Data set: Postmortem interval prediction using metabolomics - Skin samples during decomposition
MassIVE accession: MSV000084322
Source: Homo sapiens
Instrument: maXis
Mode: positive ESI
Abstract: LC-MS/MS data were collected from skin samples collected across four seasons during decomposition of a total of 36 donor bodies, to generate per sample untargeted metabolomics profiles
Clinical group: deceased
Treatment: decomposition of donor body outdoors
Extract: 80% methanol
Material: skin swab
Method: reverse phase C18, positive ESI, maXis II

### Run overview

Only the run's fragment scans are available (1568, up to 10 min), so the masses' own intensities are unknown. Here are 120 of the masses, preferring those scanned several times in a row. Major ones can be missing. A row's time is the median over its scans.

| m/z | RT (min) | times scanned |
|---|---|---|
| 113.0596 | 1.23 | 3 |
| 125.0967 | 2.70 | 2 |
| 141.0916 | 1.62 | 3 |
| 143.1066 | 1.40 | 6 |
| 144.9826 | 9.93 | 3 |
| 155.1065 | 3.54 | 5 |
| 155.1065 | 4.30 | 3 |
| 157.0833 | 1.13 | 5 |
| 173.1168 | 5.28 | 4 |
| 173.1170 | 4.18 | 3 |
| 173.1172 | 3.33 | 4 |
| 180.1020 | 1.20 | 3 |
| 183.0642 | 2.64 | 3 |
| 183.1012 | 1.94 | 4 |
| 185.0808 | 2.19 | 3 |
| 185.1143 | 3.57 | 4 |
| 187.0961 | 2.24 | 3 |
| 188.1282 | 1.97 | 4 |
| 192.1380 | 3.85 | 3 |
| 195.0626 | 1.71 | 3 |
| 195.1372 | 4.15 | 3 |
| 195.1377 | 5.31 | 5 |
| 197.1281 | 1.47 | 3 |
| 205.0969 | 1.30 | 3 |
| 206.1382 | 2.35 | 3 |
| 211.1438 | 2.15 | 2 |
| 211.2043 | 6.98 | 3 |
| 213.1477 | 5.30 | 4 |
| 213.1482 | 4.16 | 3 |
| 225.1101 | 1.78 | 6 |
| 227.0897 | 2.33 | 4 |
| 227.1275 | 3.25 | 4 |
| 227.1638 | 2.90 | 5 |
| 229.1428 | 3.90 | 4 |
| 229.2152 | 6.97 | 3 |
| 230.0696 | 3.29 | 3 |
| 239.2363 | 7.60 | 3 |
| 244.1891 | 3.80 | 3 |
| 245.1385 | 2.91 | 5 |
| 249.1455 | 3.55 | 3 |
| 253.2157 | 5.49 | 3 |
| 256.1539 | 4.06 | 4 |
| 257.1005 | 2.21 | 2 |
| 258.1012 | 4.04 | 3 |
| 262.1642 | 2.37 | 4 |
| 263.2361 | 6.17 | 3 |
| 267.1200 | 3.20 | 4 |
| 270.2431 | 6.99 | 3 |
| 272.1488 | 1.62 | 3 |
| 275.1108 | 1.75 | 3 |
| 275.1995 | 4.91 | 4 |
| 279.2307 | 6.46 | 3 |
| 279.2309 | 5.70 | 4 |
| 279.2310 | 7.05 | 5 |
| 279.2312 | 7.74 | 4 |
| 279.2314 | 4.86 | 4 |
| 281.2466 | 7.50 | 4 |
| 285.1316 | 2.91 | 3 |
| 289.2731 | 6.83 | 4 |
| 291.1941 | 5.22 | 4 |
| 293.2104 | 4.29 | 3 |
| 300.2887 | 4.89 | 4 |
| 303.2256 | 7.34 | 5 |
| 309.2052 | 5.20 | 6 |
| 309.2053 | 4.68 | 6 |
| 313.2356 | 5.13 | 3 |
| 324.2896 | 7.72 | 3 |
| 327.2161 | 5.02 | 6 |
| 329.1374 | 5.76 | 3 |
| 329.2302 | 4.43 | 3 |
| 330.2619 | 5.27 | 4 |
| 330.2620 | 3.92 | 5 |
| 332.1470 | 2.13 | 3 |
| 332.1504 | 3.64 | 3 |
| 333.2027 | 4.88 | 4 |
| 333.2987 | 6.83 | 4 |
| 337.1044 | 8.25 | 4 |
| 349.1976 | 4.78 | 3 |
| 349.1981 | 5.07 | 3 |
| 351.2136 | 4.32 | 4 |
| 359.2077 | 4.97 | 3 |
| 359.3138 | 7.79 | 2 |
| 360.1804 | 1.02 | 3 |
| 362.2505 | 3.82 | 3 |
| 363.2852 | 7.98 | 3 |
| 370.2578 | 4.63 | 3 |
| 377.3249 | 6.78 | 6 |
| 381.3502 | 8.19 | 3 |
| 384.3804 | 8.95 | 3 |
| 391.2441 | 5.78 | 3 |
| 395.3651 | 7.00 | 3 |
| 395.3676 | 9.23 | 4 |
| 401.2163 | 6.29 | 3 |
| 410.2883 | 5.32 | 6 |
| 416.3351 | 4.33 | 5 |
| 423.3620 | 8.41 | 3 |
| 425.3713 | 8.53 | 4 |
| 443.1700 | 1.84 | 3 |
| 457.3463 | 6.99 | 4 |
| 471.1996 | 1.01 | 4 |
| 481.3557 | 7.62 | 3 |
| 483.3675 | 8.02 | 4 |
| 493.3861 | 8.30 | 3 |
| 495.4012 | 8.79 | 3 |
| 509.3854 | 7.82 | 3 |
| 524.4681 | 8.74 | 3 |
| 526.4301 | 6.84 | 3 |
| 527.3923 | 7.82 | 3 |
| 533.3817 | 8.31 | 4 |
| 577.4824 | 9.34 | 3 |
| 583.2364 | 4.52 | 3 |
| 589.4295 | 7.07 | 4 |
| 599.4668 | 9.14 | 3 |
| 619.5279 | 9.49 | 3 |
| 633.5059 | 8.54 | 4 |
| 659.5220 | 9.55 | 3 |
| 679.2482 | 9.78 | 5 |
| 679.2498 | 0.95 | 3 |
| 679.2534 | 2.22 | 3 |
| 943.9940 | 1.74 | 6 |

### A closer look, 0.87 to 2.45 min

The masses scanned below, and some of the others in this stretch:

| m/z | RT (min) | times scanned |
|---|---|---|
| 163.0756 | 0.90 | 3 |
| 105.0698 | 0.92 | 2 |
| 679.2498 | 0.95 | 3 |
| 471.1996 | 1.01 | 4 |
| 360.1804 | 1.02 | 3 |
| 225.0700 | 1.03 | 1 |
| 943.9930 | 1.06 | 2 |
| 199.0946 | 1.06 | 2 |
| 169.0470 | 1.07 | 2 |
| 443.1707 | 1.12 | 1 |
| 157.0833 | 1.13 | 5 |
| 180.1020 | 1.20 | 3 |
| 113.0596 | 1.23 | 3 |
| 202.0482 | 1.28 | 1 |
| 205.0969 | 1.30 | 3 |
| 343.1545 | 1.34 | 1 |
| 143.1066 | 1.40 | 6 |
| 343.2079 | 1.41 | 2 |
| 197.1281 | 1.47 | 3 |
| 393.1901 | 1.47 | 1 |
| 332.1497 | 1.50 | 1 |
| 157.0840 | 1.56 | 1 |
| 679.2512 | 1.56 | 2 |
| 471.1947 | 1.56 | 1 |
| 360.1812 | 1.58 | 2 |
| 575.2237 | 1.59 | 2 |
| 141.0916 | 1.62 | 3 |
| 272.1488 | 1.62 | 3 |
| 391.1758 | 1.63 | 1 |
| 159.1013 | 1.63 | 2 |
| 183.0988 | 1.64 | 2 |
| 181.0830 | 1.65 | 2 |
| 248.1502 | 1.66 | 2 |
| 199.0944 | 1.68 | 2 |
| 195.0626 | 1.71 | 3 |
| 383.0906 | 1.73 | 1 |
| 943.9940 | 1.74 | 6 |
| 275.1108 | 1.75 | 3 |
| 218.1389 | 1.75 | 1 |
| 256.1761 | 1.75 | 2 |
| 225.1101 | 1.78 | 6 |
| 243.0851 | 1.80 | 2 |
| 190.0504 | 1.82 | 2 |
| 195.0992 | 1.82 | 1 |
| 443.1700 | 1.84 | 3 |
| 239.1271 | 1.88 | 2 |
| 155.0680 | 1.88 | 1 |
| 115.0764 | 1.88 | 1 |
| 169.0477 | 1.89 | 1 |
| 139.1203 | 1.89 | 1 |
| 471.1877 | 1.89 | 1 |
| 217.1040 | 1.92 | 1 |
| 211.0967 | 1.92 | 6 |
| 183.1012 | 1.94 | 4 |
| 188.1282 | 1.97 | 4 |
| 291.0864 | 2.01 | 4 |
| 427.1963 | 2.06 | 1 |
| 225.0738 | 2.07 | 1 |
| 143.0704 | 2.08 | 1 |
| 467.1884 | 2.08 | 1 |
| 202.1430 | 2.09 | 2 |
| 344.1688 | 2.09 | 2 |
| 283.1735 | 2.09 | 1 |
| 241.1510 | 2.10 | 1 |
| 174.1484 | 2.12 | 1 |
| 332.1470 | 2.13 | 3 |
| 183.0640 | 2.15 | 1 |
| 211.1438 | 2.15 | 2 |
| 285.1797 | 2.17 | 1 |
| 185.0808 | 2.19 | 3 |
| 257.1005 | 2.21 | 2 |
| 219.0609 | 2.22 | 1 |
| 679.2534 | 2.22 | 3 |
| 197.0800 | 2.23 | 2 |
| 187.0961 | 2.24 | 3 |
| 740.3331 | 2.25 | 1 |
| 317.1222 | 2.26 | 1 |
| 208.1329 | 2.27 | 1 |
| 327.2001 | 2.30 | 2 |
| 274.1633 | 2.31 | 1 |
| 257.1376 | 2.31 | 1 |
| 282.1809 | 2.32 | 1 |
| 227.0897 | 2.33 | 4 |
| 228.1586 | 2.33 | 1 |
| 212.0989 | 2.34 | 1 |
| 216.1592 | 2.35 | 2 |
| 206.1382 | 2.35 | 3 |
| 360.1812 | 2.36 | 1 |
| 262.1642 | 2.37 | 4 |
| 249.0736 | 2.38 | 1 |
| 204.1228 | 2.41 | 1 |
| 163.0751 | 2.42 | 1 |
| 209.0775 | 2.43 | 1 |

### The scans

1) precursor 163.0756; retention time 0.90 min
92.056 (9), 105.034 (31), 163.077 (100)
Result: The ion is C10H11O2+.
Peaks:
- 105.034: C7H5O+ (loss of C3H6O)
- 163.077: C10H11O2+ (precursor)
Candidates, with the chance of each:
- Allyl benzoate, C=CCOC(=O)c1ccccc1 as [M+H]+: 0.08
- Benzoylacetone, CC(=O)CC(=O)c1ccccc1 as [M+H]+: 0.07
- 2-phenyl-1,3-dioxan-2-ol, OC1(c2ccccc2)OCCCO1 as [M+H-H2O]+: 0.03
- none of these: 0.82

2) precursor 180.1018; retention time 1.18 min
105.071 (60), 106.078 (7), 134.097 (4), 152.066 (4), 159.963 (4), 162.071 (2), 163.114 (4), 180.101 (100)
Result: The ion is C10H14NO2+.
Peaks:
- 105.071: C8H9+ (loss of C2H5NO2)
- 134.097: C9H12N+ (loss of CH2O2)
- 180.101: C10H14NO2+ (precursor)

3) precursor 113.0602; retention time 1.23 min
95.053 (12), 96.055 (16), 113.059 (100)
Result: The ion is C6H9O2+.
Candidates, with the chance of each:
- 1,2-Cyclohexanedione, O=C1CCCCC1=O as [M+H]+: 0.04
- 2-methyl-3,4-dihydropyran-1-ium-5-ol, CC1=[O+]C=C(O)CC1 as [M+H]+: 0.04
- 2,5-dimethylfuran-1-ium-2-olate, CC1=[O+]C(C)([O-])C=C1 as [M+H]+: 0.03
- none of these: 0.89

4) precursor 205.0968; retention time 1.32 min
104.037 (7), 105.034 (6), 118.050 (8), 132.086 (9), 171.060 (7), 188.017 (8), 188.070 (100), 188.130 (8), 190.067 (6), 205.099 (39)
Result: Likely formula C11H12N2O2 ([M+H]+, ion C11H13N2O2+).
Peaks:
- 105.034: C7H5O+
- 188.070: C11H10NO2+ (loss of NH3)
- 205.099: C11H13N2O2+ (precursor)
Candidates for C11H12N2O2 [M+H]+, with the chance of each:
- 2-(1H-indol-3-ylmethylamino)acetic acid, O=C(O)CNCc1c[nH]c2ccccc12: 0.12
- none of these: 0.88

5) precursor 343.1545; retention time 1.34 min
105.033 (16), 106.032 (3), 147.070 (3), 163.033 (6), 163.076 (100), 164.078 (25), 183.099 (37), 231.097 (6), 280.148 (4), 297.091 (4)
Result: [M+H]+ of C20H22O5; best candidate, uncertain: Di(propylene glycol) dibenzoate, CC(COCC(C)OC(=O)c1ccccc1)OC(=O)c1ccccc1.
Peaks:
- 105.033: C7H5O+
- 163.076: C10H11O2+
Candidates for C20H22O5 [M+H]+, with the chance of each:
- Di(propylene glycol) dibenzoate, CC(COCC(C)OC(=O)c1ccccc1)OC(=O)c1ccccc1: 0.55
- 2-(2-benzoyloxypropoxy)propyl benzoate, CC(COC(=O)c1ccccc1)OCC(C)OC(=O)c1ccccc1: 0.20
- 3-(3-benzoyloxypropoxy)propyl benzoate, O=C(OCCCOCCCOC(=O)c1ccccc1)c1ccccc1: 0.06
- 2-(1-benzoyloxypropan-2-yloxy)propyl benzoate, CC(COC(=O)c1ccccc1)OC(C)COC(=O)c1ccccc1: 0.06
- none of these: 0.13

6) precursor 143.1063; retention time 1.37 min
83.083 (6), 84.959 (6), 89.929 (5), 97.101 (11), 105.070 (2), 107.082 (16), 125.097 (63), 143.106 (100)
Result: Likely formula C8H14O2 ([M+H]+, ion C8H15O2+).
Peaks:
- 97.101: C7H13+ (loss of CH2O2)
- 125.097: C8H13O+ (loss of H2O)
- 143.106: C8H15O2+ (precursor)
Candidates for C8H14O2 [M+H]+, with the chance of each:
- CCCC1CCCC(=O)O1: 0.21
- gamma-Octanolactone, CCCCC1CCC(=O)O1: 0.12
- none of these: 0.67

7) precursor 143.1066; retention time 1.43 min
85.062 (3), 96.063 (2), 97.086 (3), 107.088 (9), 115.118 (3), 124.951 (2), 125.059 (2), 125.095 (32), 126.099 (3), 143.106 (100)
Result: Likely formula C8H14O2 ([M+H]+, ion C8H15O2+). This scan alone may not settle the call.
Peaks:
- 125.095: C8H13O+ (loss of H2O)
- 143.106: C8H15O2+ (precursor)
Candidates for C8H14O2 [M+H]+, with the chance of each:
- gamma-Octanolactone, CCCCC1CCC(=O)O1: 0.14
- CCCC1CCCC(=O)O1: 0.09
- none of these: 0.77

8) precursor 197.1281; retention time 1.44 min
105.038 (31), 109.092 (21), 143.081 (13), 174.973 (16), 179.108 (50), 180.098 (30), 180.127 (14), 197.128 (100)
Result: The ion is C10H17N2O2+. This scan alone may not settle the call.

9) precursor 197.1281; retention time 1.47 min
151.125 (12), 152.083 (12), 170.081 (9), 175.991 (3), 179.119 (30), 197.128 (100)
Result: Likely formula C10H16N2O2 ([M+H]+, ion C10H17N2O2+).
Peaks:
- 151.125: C9H15N2+ (loss of CH2O2)
- 179.119: C10H15N2O+ (loss of H2O)
- 197.128: C10H17N2O2+ (precursor)

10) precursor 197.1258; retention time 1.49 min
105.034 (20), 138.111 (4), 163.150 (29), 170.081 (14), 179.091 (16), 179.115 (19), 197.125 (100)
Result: Losses from the precursor: H2O to 179.115.

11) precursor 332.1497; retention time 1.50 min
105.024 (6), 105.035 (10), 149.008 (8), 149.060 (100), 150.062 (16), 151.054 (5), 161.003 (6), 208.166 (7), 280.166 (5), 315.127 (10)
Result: Ion formula probably C18H22NO5+.
Peaks:
- 105.035: C7H5O+
- 149.060: C9H9O2+
- 151.054: C12H7+
Candidates for C18H18O5 [M+NH4]+, with the chance of each:
- Diethylene glycol dibenzoate, O=C(OCCOCCOC(=O)c1ccccc1)c1ccccc1: 0.29
- none of these: 0.71

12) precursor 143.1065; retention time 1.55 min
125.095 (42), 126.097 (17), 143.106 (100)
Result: Likely formula C8H14O2 ([M+H]+, ion C8H15O2+).
Peaks:
- 125.095: C8H13O+ (loss of H2O)
- 143.106: C8H15O2+ (precursor)
Candidates for C8H14O2 [M+H]+, with the chance of each:
- CCCC1CCCC(=O)O1: 0.12
- gamma-Octanolactone, CCCCC1CCC(=O)O1: 0.06
- 1-(2-methyloxolan-2-yl)propan-1-one, CCC(=O)C1(C)CCCO1: 0.04
- 4,5,6-trimethyloxan-2-one, CC1CC(=O)OC(C)C1C: 0.04
- 2-ethyl-2-methyloxan-3-one, CCC1(C)OCCCC1=O: 0.03
- none of these: 0.71

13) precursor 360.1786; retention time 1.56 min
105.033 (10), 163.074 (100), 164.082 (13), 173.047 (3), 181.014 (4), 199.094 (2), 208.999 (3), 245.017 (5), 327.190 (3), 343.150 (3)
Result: [M+NH4]+ of C20H22O5; best candidate, uncertain: Di(propylene glycol) dibenzoate, CC(COCC(C)OC(=O)c1ccccc1)OC(=O)c1ccccc1. Likely class: Benzene and substituted derivatives.
Peaks:
- 105.033: C7H5O+
- 163.074: C10H11O2+
- 181.014: C8H5O5+
Candidates for C20H22O5 [M+NH4]+, with the chance of each:
- Di(propylene glycol) dibenzoate, CC(COCC(C)OC(=O)c1ccccc1)OC(=O)c1ccccc1: 0.61
- 2-(2-benzoyloxypropoxy)propyl benzoate, CC(COC(=O)c1ccccc1)OCC(C)OC(=O)c1ccccc1: 0.14
- 2-(1-benzoyloxypropan-2-yloxy)propyl benzoate, CC(COC(=O)c1ccccc1)OC(C)COC(=O)c1ccccc1: 0.06
- 3-(3-benzoyloxypropoxy)propyl benzoate, O=C(OCCCOCCCOC(=O)c1ccccc1)c1ccccc1: 0.04
- none of these: 0.15

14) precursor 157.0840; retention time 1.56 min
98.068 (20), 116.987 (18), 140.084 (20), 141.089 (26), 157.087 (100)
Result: Ion formula probably C8H13O3+. This scan alone may not settle the call.

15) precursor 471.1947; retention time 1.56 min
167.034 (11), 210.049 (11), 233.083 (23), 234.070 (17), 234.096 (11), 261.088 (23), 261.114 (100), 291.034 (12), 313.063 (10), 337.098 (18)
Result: Likely formula C24H32O8 ([M+Na]+, ion C24H32NaO8+). This scan alone may not settle the call.
Peaks:
- 167.034: C8H7O4+
- 233.083: C13H13O4+
- 261.088: C16H14NaO2+
- 261.114: C15H17O4+

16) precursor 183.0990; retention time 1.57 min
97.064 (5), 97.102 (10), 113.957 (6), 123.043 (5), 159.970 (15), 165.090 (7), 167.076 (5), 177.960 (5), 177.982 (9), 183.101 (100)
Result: Likely inorganic or metal-containing ion. This scan alone may not settle the call.

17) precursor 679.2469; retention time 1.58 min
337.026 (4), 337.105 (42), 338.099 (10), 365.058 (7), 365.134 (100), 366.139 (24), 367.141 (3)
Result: Ion formula probably C35H35N8O5S+. This scan alone may not settle the call.
Candidates for C35H34N8O5S [M+H]+, with the chance of each:
- [C-]#[N+]C(=Cc1cc2c(s1)-c1ccc(N(C)CCOC(=O)NCc3ccc(COc4nc(N)nc5nc[nH]c45)cc3)cc1C2(C)C)C(=O)OC: 0.19
- COC(=O)C(C#N)=Cc1cc2c(s1)-c1ccc(N(C)CCOC(=O)NCc3ccc(COc4nc(N)nc5nc[nH]c45)cc3)cc1C2(C)C: 0.06
- none of these: 0.75

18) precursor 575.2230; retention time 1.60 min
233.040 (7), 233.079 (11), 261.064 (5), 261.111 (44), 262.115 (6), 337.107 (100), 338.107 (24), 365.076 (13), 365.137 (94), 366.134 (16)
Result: Likely formula C31H36O9 ([M+Na]+, ion C31H36NaO9+).

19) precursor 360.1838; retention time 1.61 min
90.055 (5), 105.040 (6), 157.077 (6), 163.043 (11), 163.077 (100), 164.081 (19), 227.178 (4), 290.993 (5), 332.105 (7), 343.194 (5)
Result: Ion formula probably C20H26NO5+. This scan alone may not settle the call.
Peaks:
- 90.055: C3H8NO2+
- 163.077: C10H11O2+
Candidates for C20H22O5 [M+NH4]+, with the chance of each:
- Di(propylene glycol) dibenzoate, CC(COCC(C)OC(=O)c1ccccc1)OC(=O)c1ccccc1: 0.24
- none of these: 0.76

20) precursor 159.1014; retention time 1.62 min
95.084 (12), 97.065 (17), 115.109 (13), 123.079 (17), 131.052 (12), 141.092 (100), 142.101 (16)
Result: Likely formula C8H14O3 ([M+H]+, ion C8H15O3+).
Peaks:
- 95.084: C7H11+ (loss of CH2O2 + H2O)
- 97.065: C6H9O+ (loss of C2H6O2)
- 123.079: C8H11O+ (loss of 2 H2O)
- 141.092: C8H13O2+ (loss of H2O)
Candidates for C8H14O3 [M+H]+, with the chance of each:
- 7-keto-n-caprylic acid, CC(=O)CCCCCC(=O)O: 0.10
- none of these: 0.90

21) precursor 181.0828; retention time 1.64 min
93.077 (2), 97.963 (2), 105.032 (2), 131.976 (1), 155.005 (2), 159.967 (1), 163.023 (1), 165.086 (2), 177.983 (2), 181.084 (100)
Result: Elutes with scan 20, and the two masses fit one molecule, C8H14O3, as [M+H]+ there and [M+Na]+ here. So this ion is probably C8H14NaO3+.

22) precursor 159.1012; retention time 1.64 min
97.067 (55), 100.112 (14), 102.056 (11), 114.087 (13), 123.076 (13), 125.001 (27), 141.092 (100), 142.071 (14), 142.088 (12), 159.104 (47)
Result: Likely formula C8H14O3 ([M+H]+, ion C8H15O3+).

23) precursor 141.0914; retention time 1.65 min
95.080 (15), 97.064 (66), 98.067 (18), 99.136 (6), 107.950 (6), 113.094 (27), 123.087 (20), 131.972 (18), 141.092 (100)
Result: Ion formula probably C8H13O2+.
Peaks:
- 97.064: C6H9O+ (loss of C2H4O)
- 113.094: C7H13O+ (loss of CO)
- 141.092: C8H13O2+ (precursor)

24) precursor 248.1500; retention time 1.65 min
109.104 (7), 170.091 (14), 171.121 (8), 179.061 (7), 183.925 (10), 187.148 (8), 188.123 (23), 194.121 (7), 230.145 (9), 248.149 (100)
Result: Ion formula probably C11H22NO5+. This scan alone may not settle the call.

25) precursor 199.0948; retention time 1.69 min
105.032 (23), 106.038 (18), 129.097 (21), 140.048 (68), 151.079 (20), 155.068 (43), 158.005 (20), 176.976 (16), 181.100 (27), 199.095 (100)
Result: Ion formula probably C10H15O4+. This scan alone may not settle the call.

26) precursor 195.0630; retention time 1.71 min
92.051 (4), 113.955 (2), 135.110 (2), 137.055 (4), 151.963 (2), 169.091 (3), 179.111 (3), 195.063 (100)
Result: Ion formula probably C8H12NaO4+. This scan alone may not settle the call.

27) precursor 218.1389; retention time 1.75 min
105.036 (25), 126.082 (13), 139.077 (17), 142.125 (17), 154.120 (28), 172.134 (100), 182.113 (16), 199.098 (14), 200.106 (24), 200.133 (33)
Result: Losses from the precursor: CH2O2 to 172.134.

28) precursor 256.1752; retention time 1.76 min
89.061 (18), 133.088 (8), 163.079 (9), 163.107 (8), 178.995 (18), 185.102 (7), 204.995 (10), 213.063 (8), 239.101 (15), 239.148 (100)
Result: Ion formula probably C10H26NO6+. Another ion of the same compound would help confirm this.
Peaks:
- 89.061: C4H9O2+
- 133.088: C6H13O3+
- 239.148: C10H23O6+ (loss of NH3)

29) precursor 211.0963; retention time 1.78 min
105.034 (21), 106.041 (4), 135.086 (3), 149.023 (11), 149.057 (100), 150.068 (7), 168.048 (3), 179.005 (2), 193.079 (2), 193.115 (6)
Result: The ion is C11H15O4+. This scan alone may not settle the call. Some main peaks are unassigned, so the spectrum may be mixed.

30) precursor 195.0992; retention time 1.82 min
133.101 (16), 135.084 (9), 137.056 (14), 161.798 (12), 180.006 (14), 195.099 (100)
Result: Ion formula probably C9H16NaO3+. This scan alone may not settle the call.

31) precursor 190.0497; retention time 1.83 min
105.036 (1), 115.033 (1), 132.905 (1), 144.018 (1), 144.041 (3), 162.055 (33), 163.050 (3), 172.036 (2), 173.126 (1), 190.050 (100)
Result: Likely formula C10H7NO3 ([M+H]+, ion C10H8NO3+). This scan alone may not settle the call.
Peaks:
- 162.055: C9H8NO2+ (loss of CO)
- 190.050: C10H8NO3+ (precursor)
Candidates for C10H7NO3 [M+H]+, with the chance of each:
- Kynurenic acid, O=C(O)c1cc(=O)c2ccccc2[nH]1: 0.25
- 8-hydroxy-2-quinolinecarboxylic acid, O=C(O)c1ccc2cccc(O)c2n1: 0.07
- none of these: 0.68

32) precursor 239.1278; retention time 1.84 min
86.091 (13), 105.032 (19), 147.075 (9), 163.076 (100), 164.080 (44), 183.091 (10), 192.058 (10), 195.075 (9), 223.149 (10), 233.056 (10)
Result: Likely formula C13H18O4 ([M+H]+, ion C13H19O4+). Likely class: Benzene and substituted derivatives. This scan alone may not settle the call.
Peaks:
- 105.032: C7H5O+
- 163.076: C10H11O2+ (loss of C3H8O2)
Candidates for C13H18O4 [M+H]+, with the chance of each:
- 1-(2-hydroxypropoxy)propan-2-yl benzoate, CC(O)COCC(C)OC(=O)c1ccccc1: 0.29
- 1-(1-hydroxypropan-2-yloxy)propan-2-yl benzoate, CC(CO)OCC(C)OC(=O)c1ccccc1: 0.06
- none of these: 0.65

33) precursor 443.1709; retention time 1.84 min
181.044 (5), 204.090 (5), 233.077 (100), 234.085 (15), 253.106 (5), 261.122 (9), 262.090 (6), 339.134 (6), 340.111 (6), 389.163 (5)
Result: Ion formula probably C22H28NaO8+. This scan alone may not settle the call.
Peaks:
- 233.077: C11H14NaO4+
- 261.122: C17H18NaO+
- 389.163: C21H25O7+ (loss of CH3NaO)

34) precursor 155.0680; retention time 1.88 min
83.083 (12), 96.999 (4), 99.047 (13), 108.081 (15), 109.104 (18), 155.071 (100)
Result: Ion formula probably C8H11O3+. This scan alone may not settle the call.

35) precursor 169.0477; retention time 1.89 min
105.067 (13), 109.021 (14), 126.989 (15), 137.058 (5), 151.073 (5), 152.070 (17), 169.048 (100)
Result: Ion formula probably C8H9O4+. This scan alone may not settle the call.

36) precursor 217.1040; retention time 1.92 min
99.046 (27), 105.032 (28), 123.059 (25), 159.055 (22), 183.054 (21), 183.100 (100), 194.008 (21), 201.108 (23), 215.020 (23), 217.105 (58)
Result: Fragments with one fitting formula: 99.046 C5H7O2+.

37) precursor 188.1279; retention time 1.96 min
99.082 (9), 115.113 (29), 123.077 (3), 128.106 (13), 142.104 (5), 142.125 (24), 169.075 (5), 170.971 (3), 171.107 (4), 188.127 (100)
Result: The ion is C9H18NO3+. This scan alone may not settle the call.

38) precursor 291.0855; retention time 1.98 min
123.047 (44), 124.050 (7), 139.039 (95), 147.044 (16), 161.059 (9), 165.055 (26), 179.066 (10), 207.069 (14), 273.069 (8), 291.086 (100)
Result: Likely formula C15H14O6 ([M+H]+, ion C15H15O6+). This scan alone may not settle the call.
Peaks:
- 139.039: C7H7O3+
- 147.044: C9H7O2+
- 161.059: C10H9O2+
- 165.055: C9H9O3+
- 291.086: C15H15O6+ (precursor)
Candidates for C15H14O6 [M+H]+, with the chance of each:
- epicatechin, Oc1cc(O)c2c(c1)OC(c1ccc(O)c(O)c1)C(O)C2: 0.21
- 3`,4,4`,5,7-Pentahydroxyflavan, Oc1cc(O)c2c(c1)OC(c1ccc(O)c(O)c1)CC2O: 0.04
- Oc1cc(C2Oc3cccc(O)c3CC2O)cc(O)c1O: 0.03
- none of these: 0.72

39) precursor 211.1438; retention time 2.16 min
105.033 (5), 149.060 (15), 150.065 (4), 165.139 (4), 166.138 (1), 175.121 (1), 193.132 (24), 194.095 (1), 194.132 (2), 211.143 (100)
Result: The ion is C11H19N2O2+.
Peaks:
- 105.033: C7H5O+
- 165.139: C10H17N2+ (loss of CH2O2)
- 193.132: C11H17N2O+ (loss of H2O)
- 211.143: C11H19N2O2+ (precursor)

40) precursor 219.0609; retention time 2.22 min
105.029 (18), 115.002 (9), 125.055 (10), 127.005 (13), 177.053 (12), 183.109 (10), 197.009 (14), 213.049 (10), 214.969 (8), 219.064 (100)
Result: The ion is C10H12NaO4+. Another ion of the same compound would help confirm this.

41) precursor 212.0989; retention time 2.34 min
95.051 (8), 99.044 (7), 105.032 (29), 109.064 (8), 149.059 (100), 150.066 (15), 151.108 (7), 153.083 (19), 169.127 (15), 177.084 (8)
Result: Likely formula C11H14O4 ([M+H]+, ion C11H15O4+). The selected precursor is its M+1 isotope peak.

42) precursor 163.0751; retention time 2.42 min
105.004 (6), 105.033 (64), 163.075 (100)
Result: The ion is C10H11O2+.
Peaks:
- 105.033: C7H5O+ (loss of C3H6O)
- 163.075: C10H11O2+ (precursor)
Candidates, with the chance of each:
- Benzoylacetone, CC(=O)CC(=O)c1ccccc1 as [M+H]+: 0.16
- Allyl benzoate, C=CCOC(=O)c1ccccc1 as [M+H]+: 0.16
- 3-hydroxypropyl benzoate, O=C(OCCCO)c1ccccc1 as [M+H-H2O]+: 0.05
- none of these: 0.63

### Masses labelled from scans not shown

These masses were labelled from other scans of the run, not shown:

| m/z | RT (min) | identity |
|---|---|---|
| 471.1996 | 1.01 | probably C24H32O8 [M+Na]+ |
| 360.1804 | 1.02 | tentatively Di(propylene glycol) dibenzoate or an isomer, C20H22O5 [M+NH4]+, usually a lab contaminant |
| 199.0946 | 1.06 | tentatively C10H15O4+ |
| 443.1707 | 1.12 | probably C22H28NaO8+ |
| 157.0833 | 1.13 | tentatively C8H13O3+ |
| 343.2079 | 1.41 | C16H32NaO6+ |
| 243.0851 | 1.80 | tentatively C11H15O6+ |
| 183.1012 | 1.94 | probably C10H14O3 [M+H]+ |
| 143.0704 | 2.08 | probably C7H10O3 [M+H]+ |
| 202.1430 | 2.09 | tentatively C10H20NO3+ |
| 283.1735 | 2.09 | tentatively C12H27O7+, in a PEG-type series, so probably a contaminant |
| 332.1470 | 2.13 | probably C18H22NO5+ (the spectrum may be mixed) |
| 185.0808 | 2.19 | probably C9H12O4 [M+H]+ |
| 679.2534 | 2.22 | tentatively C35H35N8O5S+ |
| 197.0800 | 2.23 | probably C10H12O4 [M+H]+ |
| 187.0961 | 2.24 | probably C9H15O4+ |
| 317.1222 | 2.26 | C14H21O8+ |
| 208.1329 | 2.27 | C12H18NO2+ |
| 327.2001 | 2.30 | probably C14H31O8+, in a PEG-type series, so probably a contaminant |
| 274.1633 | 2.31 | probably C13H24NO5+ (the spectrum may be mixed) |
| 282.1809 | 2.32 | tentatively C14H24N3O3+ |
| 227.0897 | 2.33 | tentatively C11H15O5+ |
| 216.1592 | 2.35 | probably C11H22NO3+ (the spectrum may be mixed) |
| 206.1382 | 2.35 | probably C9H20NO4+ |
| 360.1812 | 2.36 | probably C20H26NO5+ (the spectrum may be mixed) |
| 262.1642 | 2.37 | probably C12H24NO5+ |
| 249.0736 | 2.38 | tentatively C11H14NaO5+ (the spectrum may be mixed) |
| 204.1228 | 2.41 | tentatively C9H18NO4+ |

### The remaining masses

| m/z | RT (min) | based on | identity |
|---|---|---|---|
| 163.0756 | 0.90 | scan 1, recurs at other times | C10H11O2+ (perhaps background, or a peak's tail) |
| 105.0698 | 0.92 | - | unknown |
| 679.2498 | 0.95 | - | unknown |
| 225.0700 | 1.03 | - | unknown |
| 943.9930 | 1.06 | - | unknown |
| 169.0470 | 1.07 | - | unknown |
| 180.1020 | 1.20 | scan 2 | C10H14NO2+ |
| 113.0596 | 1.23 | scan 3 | C6H9O2+ |
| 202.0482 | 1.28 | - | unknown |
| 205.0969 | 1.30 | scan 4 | probably C11H12N2O2 [M+H]+ |
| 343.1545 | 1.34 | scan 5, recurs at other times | tentatively Di(propylene glycol) dibenzoate, C20H22O5 [M+H]+, usually a lab contaminant (perhaps background, or a peak's tail) |
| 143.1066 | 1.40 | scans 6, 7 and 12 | probably C8H14O2 [M+H]+ |
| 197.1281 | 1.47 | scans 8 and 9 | probably C10H16N2O2 [M+H]+ |
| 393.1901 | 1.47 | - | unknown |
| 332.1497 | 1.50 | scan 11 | tentatively C18H22NO5+ |
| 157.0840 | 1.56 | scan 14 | tentatively C8H13O3+ |
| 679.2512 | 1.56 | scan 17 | tentatively C35H35N8O5S+ |
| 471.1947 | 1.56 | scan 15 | probably C24H32O8 [M+Na]+ |
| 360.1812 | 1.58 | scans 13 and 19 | tentatively Di(propylene glycol) dibenzoate, C20H22O5 [M+NH4]+, usually a lab contaminant |
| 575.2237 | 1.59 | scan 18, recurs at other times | probably C31H36O9 [M+Na]+ (perhaps background, or a peak's tail) |
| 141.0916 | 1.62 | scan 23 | tentatively C8H13O2+ |
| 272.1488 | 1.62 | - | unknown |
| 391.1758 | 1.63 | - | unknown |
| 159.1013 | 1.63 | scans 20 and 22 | probably C8H14O3 [M+H]+ |
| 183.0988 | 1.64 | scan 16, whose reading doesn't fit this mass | unknown |
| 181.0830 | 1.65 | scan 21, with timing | probably [M+Na]+ of the molecule that gives 159.1013 (C8H14O3) |
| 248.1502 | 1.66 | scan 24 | tentatively C11H22NO5+ |
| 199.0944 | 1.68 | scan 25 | tentatively C10H15O4+ |
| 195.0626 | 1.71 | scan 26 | tentatively C8H12NaO4+ |
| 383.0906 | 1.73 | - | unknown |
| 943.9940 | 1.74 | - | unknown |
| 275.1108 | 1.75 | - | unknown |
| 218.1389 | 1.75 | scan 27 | unknown |
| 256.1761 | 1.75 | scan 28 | tentatively C10H26NO6+ |
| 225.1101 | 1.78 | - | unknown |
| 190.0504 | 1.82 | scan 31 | probably C10H7NO3 [M+H]+ |
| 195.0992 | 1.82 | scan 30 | tentatively C9H16NaO3+ |
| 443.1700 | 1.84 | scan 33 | tentatively C22H28NaO8+ |
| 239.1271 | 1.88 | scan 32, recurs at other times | probably C13H18O4 [M+H]+ (perhaps background, or a peak's tail) |
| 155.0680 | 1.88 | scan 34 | tentatively C8H11O3+ |
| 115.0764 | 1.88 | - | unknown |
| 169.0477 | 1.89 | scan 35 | tentatively C8H9O4+ |
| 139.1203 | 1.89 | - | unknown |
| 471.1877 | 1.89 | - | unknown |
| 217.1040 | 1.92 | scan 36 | unknown |
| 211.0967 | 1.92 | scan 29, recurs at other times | probably C11H15O4+ (the spectrum may be mixed) (perhaps background, or a peak's tail) |
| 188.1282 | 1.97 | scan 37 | probably C9H18NO3+ |
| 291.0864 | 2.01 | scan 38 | probably C15H14O6 [M+H]+ |
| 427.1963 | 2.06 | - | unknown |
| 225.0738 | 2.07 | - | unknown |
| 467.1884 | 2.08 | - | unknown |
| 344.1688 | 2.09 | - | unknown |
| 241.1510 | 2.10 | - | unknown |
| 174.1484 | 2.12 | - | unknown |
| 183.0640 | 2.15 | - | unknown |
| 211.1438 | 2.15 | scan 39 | C11H19N2O2+ |
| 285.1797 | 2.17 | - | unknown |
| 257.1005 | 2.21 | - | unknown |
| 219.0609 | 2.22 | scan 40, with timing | probably [M+Na]+ of the molecule that gives 197.0800 (C10H12O4) |
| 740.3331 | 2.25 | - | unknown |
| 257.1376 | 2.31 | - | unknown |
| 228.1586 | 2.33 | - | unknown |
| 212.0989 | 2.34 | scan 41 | perhaps an isotope peak of C11H15O4+ |
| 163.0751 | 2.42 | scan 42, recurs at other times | C10H11O2+ (perhaps background, or a peak's tail) |
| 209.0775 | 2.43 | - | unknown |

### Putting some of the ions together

- At 1.63 min, 2 masses probably come from one molecule, C8H14O3: 159.1013 [M+H]+ and 181.0830 [M+Na]+.
- At 2.23 min, 2 masses probably come from one molecule, C10H12O4: 197.0800 [M+H]+ and 219.0609 [M+Na]+.